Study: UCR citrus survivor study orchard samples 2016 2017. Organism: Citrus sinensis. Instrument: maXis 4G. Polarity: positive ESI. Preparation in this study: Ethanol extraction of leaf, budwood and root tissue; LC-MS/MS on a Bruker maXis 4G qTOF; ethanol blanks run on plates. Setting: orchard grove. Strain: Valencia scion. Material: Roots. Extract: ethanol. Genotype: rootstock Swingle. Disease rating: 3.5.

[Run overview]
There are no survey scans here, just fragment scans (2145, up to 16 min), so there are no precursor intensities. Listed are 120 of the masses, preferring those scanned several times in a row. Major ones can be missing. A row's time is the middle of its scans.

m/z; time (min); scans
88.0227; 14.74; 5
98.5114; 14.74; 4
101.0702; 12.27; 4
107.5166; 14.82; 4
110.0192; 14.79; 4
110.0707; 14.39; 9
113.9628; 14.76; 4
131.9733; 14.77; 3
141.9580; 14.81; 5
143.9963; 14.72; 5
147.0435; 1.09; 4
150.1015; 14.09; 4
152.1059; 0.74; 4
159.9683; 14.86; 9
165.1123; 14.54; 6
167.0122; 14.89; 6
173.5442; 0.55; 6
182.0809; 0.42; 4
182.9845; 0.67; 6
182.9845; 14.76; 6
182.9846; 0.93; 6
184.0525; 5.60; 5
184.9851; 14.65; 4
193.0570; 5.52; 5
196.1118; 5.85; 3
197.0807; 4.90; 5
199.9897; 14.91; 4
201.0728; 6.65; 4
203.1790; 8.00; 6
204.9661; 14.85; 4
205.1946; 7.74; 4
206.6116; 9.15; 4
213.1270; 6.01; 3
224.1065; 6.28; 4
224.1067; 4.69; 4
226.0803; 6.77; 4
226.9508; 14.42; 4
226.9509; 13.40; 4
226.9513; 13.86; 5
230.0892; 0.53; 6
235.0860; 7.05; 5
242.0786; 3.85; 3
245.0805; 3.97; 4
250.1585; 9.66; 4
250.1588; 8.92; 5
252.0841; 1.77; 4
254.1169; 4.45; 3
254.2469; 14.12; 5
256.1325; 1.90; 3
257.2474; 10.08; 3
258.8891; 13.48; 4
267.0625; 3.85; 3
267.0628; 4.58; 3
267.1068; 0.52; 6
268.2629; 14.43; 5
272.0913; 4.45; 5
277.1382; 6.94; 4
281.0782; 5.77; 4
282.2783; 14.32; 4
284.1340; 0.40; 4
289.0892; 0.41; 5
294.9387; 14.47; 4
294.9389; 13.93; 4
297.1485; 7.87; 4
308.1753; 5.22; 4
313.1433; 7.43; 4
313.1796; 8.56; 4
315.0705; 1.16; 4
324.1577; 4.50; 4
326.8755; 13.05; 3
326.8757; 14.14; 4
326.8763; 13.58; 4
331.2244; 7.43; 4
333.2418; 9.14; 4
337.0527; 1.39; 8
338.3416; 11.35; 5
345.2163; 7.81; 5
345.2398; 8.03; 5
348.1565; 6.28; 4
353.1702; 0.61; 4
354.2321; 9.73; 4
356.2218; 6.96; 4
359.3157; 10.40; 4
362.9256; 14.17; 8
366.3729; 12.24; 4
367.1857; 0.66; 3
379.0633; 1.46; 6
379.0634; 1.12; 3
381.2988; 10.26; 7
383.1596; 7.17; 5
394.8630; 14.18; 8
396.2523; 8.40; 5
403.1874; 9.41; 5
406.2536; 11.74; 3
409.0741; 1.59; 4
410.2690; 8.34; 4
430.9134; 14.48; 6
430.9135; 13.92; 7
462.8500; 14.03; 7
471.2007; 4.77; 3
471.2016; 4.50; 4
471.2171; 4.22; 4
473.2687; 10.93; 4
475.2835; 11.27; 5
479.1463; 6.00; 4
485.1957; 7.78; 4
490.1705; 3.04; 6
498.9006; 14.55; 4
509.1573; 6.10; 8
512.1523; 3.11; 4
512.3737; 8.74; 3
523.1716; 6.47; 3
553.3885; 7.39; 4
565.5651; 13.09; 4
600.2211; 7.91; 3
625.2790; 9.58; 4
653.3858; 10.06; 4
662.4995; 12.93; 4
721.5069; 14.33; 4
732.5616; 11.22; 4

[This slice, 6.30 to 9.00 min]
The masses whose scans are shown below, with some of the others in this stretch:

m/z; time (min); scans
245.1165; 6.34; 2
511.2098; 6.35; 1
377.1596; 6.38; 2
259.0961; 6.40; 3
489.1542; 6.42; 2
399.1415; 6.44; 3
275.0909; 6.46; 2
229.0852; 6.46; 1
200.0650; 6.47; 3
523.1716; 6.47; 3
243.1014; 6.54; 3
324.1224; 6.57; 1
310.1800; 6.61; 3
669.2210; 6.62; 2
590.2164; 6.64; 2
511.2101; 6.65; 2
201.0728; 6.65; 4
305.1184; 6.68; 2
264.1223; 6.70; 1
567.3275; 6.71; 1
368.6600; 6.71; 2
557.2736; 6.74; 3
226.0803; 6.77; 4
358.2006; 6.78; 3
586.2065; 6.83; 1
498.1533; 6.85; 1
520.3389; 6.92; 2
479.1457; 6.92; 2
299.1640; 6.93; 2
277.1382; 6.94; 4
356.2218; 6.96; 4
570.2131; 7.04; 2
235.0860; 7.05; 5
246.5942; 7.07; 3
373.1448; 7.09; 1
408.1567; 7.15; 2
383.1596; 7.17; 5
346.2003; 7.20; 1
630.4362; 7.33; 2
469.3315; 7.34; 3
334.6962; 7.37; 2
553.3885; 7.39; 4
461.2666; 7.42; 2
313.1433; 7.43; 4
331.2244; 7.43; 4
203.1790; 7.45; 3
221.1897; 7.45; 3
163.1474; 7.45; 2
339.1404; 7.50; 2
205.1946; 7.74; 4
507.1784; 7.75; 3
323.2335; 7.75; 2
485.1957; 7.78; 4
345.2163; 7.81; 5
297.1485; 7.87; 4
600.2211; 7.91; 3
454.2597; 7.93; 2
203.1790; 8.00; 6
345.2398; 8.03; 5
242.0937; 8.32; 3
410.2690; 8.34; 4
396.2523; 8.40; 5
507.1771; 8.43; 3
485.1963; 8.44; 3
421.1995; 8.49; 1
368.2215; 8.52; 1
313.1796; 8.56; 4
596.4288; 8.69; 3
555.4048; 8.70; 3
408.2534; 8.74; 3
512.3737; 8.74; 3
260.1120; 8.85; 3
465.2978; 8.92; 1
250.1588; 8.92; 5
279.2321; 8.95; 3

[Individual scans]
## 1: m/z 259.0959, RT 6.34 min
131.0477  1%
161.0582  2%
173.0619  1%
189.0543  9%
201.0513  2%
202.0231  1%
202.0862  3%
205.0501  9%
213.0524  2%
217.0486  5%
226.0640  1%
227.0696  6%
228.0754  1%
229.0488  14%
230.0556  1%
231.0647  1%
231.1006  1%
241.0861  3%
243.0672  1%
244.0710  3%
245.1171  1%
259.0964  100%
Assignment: Ion formula C15H15O4+; adduct and structure open. Estimated probability 1.00.
Peaks:
  131.0477 = C9H7O+
  161.0582 = C10H9O2+
  189.0543 = C11H9O3+
  205.0501 = C11H9O4+
  213.0524 = C13H9O3+
  217.0486 = C12H9O4+
  227.0696 = C14H11O3+
  229.0488 = C13H9O4+
  231.0647 = C13H11O4+
  231.1006 = C14H15O3+
  241.0861 = C15H13O3+
  259.0964 = precursor

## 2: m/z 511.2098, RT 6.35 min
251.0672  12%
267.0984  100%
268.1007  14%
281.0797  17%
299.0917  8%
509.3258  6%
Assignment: Ion formula C30H32NaO6+; adduct and structure open. Estimated probability 0.94.
Peaks:
  299.0917 = C17H15O5+

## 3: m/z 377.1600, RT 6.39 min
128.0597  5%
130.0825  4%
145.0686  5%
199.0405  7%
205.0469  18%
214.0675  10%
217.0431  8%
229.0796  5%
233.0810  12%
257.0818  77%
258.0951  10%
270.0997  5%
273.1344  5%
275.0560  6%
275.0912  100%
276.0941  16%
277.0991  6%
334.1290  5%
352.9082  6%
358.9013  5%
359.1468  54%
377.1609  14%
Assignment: Likely formula C20H24O7 ([M+H]+, ion C20H25O7+). Estimated probability 0.93. Likely class: Coumarins and derivatives.
Peaks:
  205.0469 = C11H9O4+
  233.0810 = C13H13O4+
  257.0818 = C15H13O4+
  273.1344 = C13H21O6+
  275.0560 = C14H11O6+
  275.0912 = C15H15O5+
  359.1468 = C20H23O6+
  377.1609 = precursor

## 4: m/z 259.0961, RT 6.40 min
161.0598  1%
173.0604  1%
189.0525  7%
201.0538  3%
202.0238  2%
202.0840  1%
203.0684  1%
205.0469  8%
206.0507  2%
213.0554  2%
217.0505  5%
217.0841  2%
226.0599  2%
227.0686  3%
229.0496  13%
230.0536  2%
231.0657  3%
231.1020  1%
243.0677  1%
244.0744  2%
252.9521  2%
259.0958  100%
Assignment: Ion formula C15H15O4+; adduct and structure open. Estimated probability 1.00.
Peaks:
  161.0598 = C10H9O2+
  173.0604 = C11H9O2+
  189.0525 = C11H9O3+
  201.0538 = C12H9O3+
  203.0684 = C12H11O3+
  205.0469 = C11H9O4+
  213.0554 = C13H9O3+
  217.0505 = C12H9O4+
  217.0841 = C13H13O3+
  227.0686 = C14H11O3+
  229.0496 = C13H9O4+
  231.0657 = C13H11O4+
  231.1020 = C14H15O3+
  259.0958 = precursor

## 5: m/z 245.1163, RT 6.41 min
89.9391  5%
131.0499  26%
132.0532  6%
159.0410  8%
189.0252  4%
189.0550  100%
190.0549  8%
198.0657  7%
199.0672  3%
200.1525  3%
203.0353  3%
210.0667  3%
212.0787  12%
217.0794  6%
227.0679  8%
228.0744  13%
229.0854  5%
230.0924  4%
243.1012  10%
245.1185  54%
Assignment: Tentatively Osthole, COc1ccc2ccc(=O)oc2c1CC=C(C)C (C15H16O3, [M+H]+). Estimated probability 0.56. Likely class: Coumarins and derivatives.
Peaks:
  131.0499 = C9H7O+
  189.0550 = C11H9O3+
  229.0854 = C14H13O3+
  245.1185 = precursor
Candidates, with the chance of each:
  Osthole, COc1ccc2ccc(=O)oc2c1CC=C(C)C as [M+H]+ (56%)
  Osthol, COc1ccc2ccc(=O)oc2c1CCC(C)(C)O as [M+H-H2O]+ (6%)
  not listed (38%)

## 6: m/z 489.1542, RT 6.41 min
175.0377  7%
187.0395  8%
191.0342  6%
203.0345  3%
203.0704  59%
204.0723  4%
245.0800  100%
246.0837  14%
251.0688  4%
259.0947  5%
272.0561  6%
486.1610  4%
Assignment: Ion formula C28H25O8+; adduct and structure open. Estimated probability 0.97. Likely class: Coumarins and derivatives.
Peaks:
  175.0377 = C10H7O3+
  187.0395 = C11H7O3+
  191.0342 = C10H7O4+
  203.0704 = C12H11O3+
  245.0800 = C14H13O4+
  259.0947 = C15H15O4+

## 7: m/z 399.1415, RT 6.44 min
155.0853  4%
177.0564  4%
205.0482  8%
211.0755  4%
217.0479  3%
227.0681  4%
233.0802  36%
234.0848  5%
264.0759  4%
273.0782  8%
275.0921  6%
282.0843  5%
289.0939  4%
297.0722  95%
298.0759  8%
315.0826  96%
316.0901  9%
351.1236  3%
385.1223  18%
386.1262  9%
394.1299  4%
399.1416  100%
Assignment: Appears at about the same time as scan 3, and together they fit one molecule, C20H24O7, as [M+H]+ there and [M+Na]+ here. That would make the ion C20H24NaO7+.
Peaks:
  155.0853 = C12H11+
  205.0482 = C11H9O4+
  211.0755 = C14H11O2+
  233.0802 = C13H13O4+
  275.0921 = C15H15O5+
  385.1223 = C19H22NaO7+
  399.1416 = precursor

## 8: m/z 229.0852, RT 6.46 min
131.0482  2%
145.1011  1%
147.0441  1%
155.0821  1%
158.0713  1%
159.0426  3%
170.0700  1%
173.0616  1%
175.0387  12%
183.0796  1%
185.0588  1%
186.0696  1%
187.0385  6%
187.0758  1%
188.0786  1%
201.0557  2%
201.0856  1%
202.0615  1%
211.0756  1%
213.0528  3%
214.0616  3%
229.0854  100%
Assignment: Ion formula C14H13O3+; adduct and structure open. Estimated probability 1.00. Likely class: Coumarins and derivatives.
Peaks:
  131.0482 = C9H7O+
  145.1011 = C11H13+
  147.0441 = C9H7O2+
  159.0426 = C10H7O2+
  175.0387 = C10H7O3+
  183.0796 = C13H11O+
  185.0588 = C12H9O2+
  187.0385 = C11H7O3+
  187.0758 = C12H11O2+
  211.0756 = C14H11O2+
  213.0528 = C13H9O3+
  229.0854 = precursor

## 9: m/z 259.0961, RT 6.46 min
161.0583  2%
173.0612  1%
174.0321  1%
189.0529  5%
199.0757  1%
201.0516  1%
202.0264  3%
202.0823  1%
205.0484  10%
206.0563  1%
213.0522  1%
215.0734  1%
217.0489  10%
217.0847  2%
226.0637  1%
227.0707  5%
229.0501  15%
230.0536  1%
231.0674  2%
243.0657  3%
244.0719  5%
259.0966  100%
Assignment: Likely formula C15H14O4 ([M+H]+, ion C15H15O4+). Estimated probability 0.88.
Peaks:
  161.0583 = C10H9O2+
  189.0529 = C11H9O3+
  199.0757 = C13H11O2+
  205.0484 = C11H9O4+
  213.0522 = C13H9O3+
  217.0489 = C12H9O4+
  217.0847 = C13H13O3+
  227.0707 = C14H11O3+
  229.0501 = C13H9O4+
  243.0657 = C14H11O4+
  259.0966 = precursor
Candidates for C15H14O4 [M+H]+, with the chance of each:
  Xanthoxyletin, COc1c2c(cc3oc(=O)ccc13)OC(C)(C)C=C2 (24%)
  5-Methoxyseselin, COc1cc2c(c3oc(=O)ccc13)C=CC(C)(C)O2 (7%)
  not listed (69%)

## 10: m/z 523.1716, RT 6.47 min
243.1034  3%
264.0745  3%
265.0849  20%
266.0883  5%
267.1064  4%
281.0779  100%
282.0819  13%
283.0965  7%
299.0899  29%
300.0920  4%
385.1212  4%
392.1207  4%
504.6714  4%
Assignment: Tentative formulas, best first: C27H27N2O9+, score 0.19.

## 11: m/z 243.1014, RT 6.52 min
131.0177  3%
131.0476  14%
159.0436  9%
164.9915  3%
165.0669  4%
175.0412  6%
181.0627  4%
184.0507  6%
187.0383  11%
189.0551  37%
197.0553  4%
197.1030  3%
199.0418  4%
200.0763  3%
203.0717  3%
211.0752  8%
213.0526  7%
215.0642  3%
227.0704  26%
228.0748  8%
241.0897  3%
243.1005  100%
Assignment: Ion formula C15H15O3+; adduct and structure open. Estimated probability 0.99. Likely class: Coumarins and derivatives. May be an in-source fragment.
Peaks:
  131.0476 = C9H7O+
  159.0436 = C10H7O2+
  181.0627 = C13H9O+
  187.0383 = C11H7O3+
  189.0551 = C11H9O3+
  211.0752 = C14H11O2+
  213.0526 = C13H9O3+
  227.0704 = C14H11O3+
  243.1005 = precursor

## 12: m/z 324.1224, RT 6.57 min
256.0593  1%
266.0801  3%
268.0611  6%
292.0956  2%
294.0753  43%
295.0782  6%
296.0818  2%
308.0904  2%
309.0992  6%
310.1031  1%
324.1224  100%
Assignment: Ion formula C19H18NO4+; adduct and structure open. Estimated probability 1.00. Likely class: Quinolines and derivatives.
Peaks:
  266.0801 = C16H12NO3+
  268.0611 = C15H10NO4+
  292.0956 = C18H14NO3+
  294.0753 = C17H12NO4+
  308.0904 = C18H14NO4+
  324.1224 = precursor

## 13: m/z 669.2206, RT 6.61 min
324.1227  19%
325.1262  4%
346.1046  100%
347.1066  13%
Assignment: Ion formula C38H34N2NaO8+; adduct and structure open. Estimated probability 0.94.
Peaks:
  324.1227 = C19H18NO4+

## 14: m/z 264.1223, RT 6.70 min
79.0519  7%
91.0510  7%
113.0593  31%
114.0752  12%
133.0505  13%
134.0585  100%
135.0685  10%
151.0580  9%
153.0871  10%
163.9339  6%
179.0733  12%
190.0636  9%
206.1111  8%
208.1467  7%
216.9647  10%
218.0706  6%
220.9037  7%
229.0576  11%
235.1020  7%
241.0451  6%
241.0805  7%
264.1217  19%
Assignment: Tentative composition C14H18NO4+. Estimated probability 0.67.
Peaks:
  113.0593 = C6H9O2+
  134.0585 = C8H8NO+
  264.1217 = precursor

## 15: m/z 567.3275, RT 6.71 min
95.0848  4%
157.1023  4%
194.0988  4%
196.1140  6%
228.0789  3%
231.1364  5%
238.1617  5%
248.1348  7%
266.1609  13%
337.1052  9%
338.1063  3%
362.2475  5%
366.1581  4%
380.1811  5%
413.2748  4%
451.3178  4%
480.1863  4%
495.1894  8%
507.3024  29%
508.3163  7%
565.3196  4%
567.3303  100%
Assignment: Tentative composition C32H48NaO7+. Estimated probability 0.54.
Peaks:
  95.0848 = C7H11+
  337.1052 = C18H18NaO5+
  507.3024 = C30H44NaO5+
  567.3303 = precursor

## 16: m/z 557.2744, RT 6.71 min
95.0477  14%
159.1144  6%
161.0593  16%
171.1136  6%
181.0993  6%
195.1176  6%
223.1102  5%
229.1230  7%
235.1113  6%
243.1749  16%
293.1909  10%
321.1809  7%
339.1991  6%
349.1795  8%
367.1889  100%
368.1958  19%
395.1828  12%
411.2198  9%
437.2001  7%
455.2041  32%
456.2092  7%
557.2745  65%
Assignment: Ion formula C31H41O9+; adduct and structure open. This scan alone may not settle the call. Estimated probability 0.95.
Peaks:
  95.0477 = C6H7O+
  161.0593 = C10H9O2+
  181.0993 = C14H13+
  195.1176 = C15H15+
  223.1102 = C16H15O+
  229.1230 = C15H17O2+
  235.1113 = C17H15O+
  243.1749 = C17H23O+
  293.1909 = C21H25O+
  321.1809 = C22H25O2+
  339.1991 = C15H31O8+
  349.1795 = C23H25O3+
  367.1889 = C23H27O4+
  395.1828 = C24H27O5+
  455.2041 = C26H31O7+
  557.2745 = precursor

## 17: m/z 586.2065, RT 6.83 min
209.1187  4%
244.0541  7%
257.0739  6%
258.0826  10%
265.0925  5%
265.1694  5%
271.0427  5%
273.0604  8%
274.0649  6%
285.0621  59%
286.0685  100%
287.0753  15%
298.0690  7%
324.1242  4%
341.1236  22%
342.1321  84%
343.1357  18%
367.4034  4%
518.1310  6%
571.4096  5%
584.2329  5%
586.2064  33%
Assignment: Likely formula C33H31NO9 ([M+H]+, ion C33H32NO9+). Estimated probability 0.93. Likely class: Quinolines and derivatives.
Peaks:
  258.0826 = C7H16NO9+
  265.0925 = C10H17O8+
  271.0427 = C11H11O8+
  273.0604 = C11H13O8+
  286.0685 = C15H12NO5+
  287.0753 = C12H15O8+
  298.0690 = C16H12NO5+
  324.1242 = C19H18NO4+
  341.1236 = C16H21O8+
  342.1321 = C19H20NO5+
  586.2064 = precursor

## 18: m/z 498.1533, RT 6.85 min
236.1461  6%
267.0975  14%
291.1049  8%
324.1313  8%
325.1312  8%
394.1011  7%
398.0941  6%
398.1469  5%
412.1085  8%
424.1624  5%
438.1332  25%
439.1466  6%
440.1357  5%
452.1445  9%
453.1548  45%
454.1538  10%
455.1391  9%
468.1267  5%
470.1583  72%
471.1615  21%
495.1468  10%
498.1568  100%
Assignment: Precursor loses CO to 470.1583, CH2O2 to 452.1445, C2H4O2 to 438.1332. Tentative formulas, best first: C21H28N3O9S+, score 0.12.

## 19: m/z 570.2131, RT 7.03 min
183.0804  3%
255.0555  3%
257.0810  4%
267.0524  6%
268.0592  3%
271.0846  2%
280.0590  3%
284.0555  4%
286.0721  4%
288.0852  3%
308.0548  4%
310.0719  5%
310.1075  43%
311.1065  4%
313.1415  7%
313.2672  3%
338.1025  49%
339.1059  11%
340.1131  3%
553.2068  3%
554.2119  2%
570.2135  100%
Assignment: Tentative formulas, best first: C33H32NO8+, score 0.74; C30H36NO8S+, score 0.11. Top candidate: [M+H]+ of C33H31NO8. Under C33H32NO8+: fragments: 338.1025 C19H16NO5+, 313.1415 C19H21O4+, 311.1065 C22H15O2+, 310.1075 C18H16NO4+, 310.0719 C17H12NO5+, 308.0548 C17H10NO5+, 288.0852 C15H14NO5+, 286.0721 C15H12NO5+, 284.0555 C15H10NO5+, 280.0590 C16H10NO4+, 268.0592 C15H10NO4+, 257.0810 C15H13O4+, 183.0804 C13H11O+.

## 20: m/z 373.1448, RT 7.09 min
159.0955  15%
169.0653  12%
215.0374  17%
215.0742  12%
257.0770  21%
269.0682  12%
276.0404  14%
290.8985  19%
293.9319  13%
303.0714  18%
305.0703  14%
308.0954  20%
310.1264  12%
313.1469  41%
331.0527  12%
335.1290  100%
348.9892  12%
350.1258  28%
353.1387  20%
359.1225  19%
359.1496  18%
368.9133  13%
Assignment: Precursor loses HF to 353.1387.

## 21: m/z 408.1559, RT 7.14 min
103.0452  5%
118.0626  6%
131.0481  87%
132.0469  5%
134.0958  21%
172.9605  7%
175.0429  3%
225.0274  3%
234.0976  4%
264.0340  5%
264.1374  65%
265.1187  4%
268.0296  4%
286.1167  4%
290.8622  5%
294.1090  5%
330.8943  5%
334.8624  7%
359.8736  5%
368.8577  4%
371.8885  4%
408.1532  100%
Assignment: Likely formula C25H23NO3 ([M+Na]+, ion C25H23NNaO3+). Estimated probability 0.72.
Peaks:
  118.0626 = C6H9NNa+
  131.0481 = C9H7O+
  134.0958 = C9H12N+
  264.1374 = C18H18NO+
  265.1187 = C16H18NaO2+
  286.1167 = C18H17NNaO+
  408.1532 = precursor

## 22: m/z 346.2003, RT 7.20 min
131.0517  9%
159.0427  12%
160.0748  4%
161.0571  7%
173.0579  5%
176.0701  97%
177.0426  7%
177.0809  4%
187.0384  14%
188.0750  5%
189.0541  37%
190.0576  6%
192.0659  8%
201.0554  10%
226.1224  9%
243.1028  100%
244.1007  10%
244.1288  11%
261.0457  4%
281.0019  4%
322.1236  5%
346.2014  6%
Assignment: Ion formula C20H28NO4+; adduct and structure open. Estimated probability 1.00.
Peaks:
  159.0427 = C10H7O2+
  173.0579 = C11H9O2+
  176.0701 = C10H10NO2+
  187.0384 = C11H7O3+
  189.0541 = C11H9O3+
  192.0659 = C10H10NO3+
  201.0554 = C12H9O3+
  226.1224 = C15H16NO+
  346.2014 = precursor

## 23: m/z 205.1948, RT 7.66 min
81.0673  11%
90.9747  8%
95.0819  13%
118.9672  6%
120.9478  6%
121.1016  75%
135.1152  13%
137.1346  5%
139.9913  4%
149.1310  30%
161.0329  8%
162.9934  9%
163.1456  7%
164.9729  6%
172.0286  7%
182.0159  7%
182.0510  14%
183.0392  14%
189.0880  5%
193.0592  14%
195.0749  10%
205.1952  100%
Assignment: Ion formula C15H25+; adduct and structure open. Estimated probability 0.99.
Peaks:
  121.1016 = C9H13+
  135.1152 = C10H15+
  149.1310 = C11H17+
  205.1952 = precursor

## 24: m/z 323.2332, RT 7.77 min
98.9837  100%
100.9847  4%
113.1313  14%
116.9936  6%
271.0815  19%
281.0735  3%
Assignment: Likely formula C16H35O4P ([M+H]+, ion C16H36O4P+). Estimated probability 0.94. Likely class: Organic phosphoric acids and derivatives.
Peaks:
  98.9837 = H4O4P+
  113.1313 = C8H17+

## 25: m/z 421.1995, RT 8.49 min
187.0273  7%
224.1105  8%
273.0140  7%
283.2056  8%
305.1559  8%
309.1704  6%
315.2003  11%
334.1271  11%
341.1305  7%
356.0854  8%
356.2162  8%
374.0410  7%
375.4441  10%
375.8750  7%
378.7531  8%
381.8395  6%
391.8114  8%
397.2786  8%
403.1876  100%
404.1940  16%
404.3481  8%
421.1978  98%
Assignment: Ion formula C24H30NaO5+; adduct and structure open. Another ion of the same compound would help confirm this. Estimated probability 0.94.
Peaks:
  283.2056 = C20H27O+
  309.1704 = C17H25O5+
  403.1876 = C24H28NaO4+
  421.1978 = precursor

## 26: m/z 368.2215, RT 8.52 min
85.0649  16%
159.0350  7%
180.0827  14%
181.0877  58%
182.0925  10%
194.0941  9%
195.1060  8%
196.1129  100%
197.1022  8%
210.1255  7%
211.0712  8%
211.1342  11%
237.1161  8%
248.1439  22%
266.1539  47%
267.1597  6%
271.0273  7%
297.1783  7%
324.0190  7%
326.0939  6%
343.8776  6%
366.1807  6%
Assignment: Ion formula C23H30NO3+; adduct and structure open. Estimated probability 0.99.
Peaks:
  85.0649 = C5H9O+
  194.0941 = C14H12N+
  196.1129 = C14H14N+
  210.1255 = C15H16N+
  248.1439 = C18H18N+
  266.1539 = C18H20NO+

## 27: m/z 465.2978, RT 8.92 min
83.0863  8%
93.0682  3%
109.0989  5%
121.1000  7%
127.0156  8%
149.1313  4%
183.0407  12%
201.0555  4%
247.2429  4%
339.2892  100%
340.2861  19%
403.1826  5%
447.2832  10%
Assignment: Likely formula C23H45O7P ([M+H]+, ion C23H46O7P+). Estimated probability 0.92. Likely class: Glycerophospholipids.
Peaks:
  83.0863 = C6H11+
  121.1000 = C9H13+
  127.0156 = C2H8O4P+
  149.1313 = C11H17+
  183.0407 = C5H12O5P+
  247.2429 = C18H31+
  339.2892 = C21H39O3+
  447.2832 = C23H44O6P+
Candidates for C23H45O7P [M+H]+, with the chance of each:
  CCCCCCCCC=CCCCCCCCC(=O)OCC(O)COP(=O)(O)OCC (48%)
  CCCCCCCCC=CCCCCCCCC(=O)OCC(O)COP(=O)(OC)OC (19%)
  not listed (33%)

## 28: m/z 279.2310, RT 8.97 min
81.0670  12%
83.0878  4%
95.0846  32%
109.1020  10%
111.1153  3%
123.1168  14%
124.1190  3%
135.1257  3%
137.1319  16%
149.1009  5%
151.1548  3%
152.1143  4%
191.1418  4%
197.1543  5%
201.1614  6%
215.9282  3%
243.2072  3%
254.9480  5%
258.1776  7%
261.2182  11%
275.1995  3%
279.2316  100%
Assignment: Ion formula C18H31O2+; adduct and structure open. Estimated probability 1.00.
Peaks:
  95.0846 = C7H11+
  109.1020 = C8H13+
  111.1153 = C8H15+
  123.1168 = C9H15+
  137.1319 = C10H17+
  191.1418 = C13H19O+
  197.1543 = C12H21O2+
  201.1614 = C15H21+
  261.2182 = C18H29O+
  279.2316 = precursor

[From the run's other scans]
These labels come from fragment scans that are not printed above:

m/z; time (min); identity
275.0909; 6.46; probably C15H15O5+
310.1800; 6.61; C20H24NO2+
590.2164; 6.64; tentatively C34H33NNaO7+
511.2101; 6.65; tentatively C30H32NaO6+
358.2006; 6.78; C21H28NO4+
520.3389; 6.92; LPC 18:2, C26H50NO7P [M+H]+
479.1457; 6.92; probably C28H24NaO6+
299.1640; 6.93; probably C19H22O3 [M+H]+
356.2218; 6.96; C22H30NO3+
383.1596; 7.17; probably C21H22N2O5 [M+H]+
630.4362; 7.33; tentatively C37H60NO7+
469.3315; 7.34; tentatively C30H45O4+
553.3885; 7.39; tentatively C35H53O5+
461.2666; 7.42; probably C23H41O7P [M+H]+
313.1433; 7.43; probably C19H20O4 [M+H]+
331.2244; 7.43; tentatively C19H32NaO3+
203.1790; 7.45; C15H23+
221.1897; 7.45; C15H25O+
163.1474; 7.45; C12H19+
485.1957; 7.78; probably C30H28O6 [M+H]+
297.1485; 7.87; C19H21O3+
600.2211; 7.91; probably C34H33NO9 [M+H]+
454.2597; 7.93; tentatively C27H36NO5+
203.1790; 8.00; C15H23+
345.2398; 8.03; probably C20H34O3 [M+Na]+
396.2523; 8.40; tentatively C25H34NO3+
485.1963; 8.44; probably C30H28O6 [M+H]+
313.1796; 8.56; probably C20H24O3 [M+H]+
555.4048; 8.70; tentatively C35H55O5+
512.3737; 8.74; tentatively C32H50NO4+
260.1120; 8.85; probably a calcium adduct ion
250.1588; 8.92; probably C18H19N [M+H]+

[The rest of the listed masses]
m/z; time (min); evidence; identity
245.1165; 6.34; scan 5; tentatively Osthole, C15H16O3 [M+H]+
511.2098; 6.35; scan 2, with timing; probably [2M+Na]+ of the molecule that gives 245.1165 (tentatively Osthole)
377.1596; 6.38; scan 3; probably C20H24O7 [M+H]+
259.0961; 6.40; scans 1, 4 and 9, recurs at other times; probably C15H14O4 [M+H]+ (perhaps background, or a peak's tail)
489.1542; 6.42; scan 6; C28H25O8+
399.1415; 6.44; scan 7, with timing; probably [M+Na]+ of the molecule that gives 377.1596 (C20H24O7)
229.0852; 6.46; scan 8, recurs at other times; C14H13O3+ (perhaps background, or a peak's tail)
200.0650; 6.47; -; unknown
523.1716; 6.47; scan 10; unknown
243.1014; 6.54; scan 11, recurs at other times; C15H15O3+ (perhaps background, or a peak's tail)
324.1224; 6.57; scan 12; C19H18NO4+
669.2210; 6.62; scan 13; C38H34N2NaO8+
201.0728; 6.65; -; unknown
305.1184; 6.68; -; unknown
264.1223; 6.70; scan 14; tentatively C14H18NO4+
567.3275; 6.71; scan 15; tentatively C32H48NaO7+
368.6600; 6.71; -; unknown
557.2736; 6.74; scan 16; probably C31H41O9+
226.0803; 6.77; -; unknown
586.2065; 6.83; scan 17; probably C33H31NO9 [M+H]+
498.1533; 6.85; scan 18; unknown
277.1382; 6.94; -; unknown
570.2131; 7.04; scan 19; unknown
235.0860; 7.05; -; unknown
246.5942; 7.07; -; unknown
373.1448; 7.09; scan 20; unknown
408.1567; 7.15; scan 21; probably C25H23NO3 [M+Na]+
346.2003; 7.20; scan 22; C20H28NO4+
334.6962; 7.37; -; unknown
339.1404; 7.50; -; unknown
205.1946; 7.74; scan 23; C15H25+
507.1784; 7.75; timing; probably [M+Na]+ of the molecule that gives 485.1957 (C30H28O6)
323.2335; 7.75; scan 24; probably C16H35O4P [M+H]+
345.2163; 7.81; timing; probably [M+Na]+ of the molecule that gives 323.2335 (C16H35O4P)
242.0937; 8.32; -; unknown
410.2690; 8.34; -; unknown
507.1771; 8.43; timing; probably [M+Na]+ of the molecule that gives 485.1963 (C30H28O6)
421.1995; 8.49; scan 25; probably C24H30NaO5+
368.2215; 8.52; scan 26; C23H30NO3+
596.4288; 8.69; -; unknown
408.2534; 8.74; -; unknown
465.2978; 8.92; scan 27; probably C23H45O7P [M+H]+
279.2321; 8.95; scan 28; C18H31O2+

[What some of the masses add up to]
- At 6.34 min, 2 masses probably come from one molecule, tentatively Osthole (C15H16O3): 245.1165 [M+H]+ and 511.2098 [2M+Na]+.
- At 6.38 min, 2 masses probably come from one molecule, C20H24O7: 377.1596 [M+H]+ and 399.1415 [M+Na]+.
- At 7.75 min, 2 masses probably come from one molecule, C16H35O4P: 323.2335 [M+H]+ and 345.2163 [M+Na]+.
- At 7.78 min, 2 masses probably come from one molecule, C30H28O6: 485.1957 [M+H]+ and 507.1784 [M+Na]+.
- At 8.44 min, 2 masses probably come from one molecule, C30H28O6: 485.1963 [M+H]+ and 507.1771 [M+Na]+.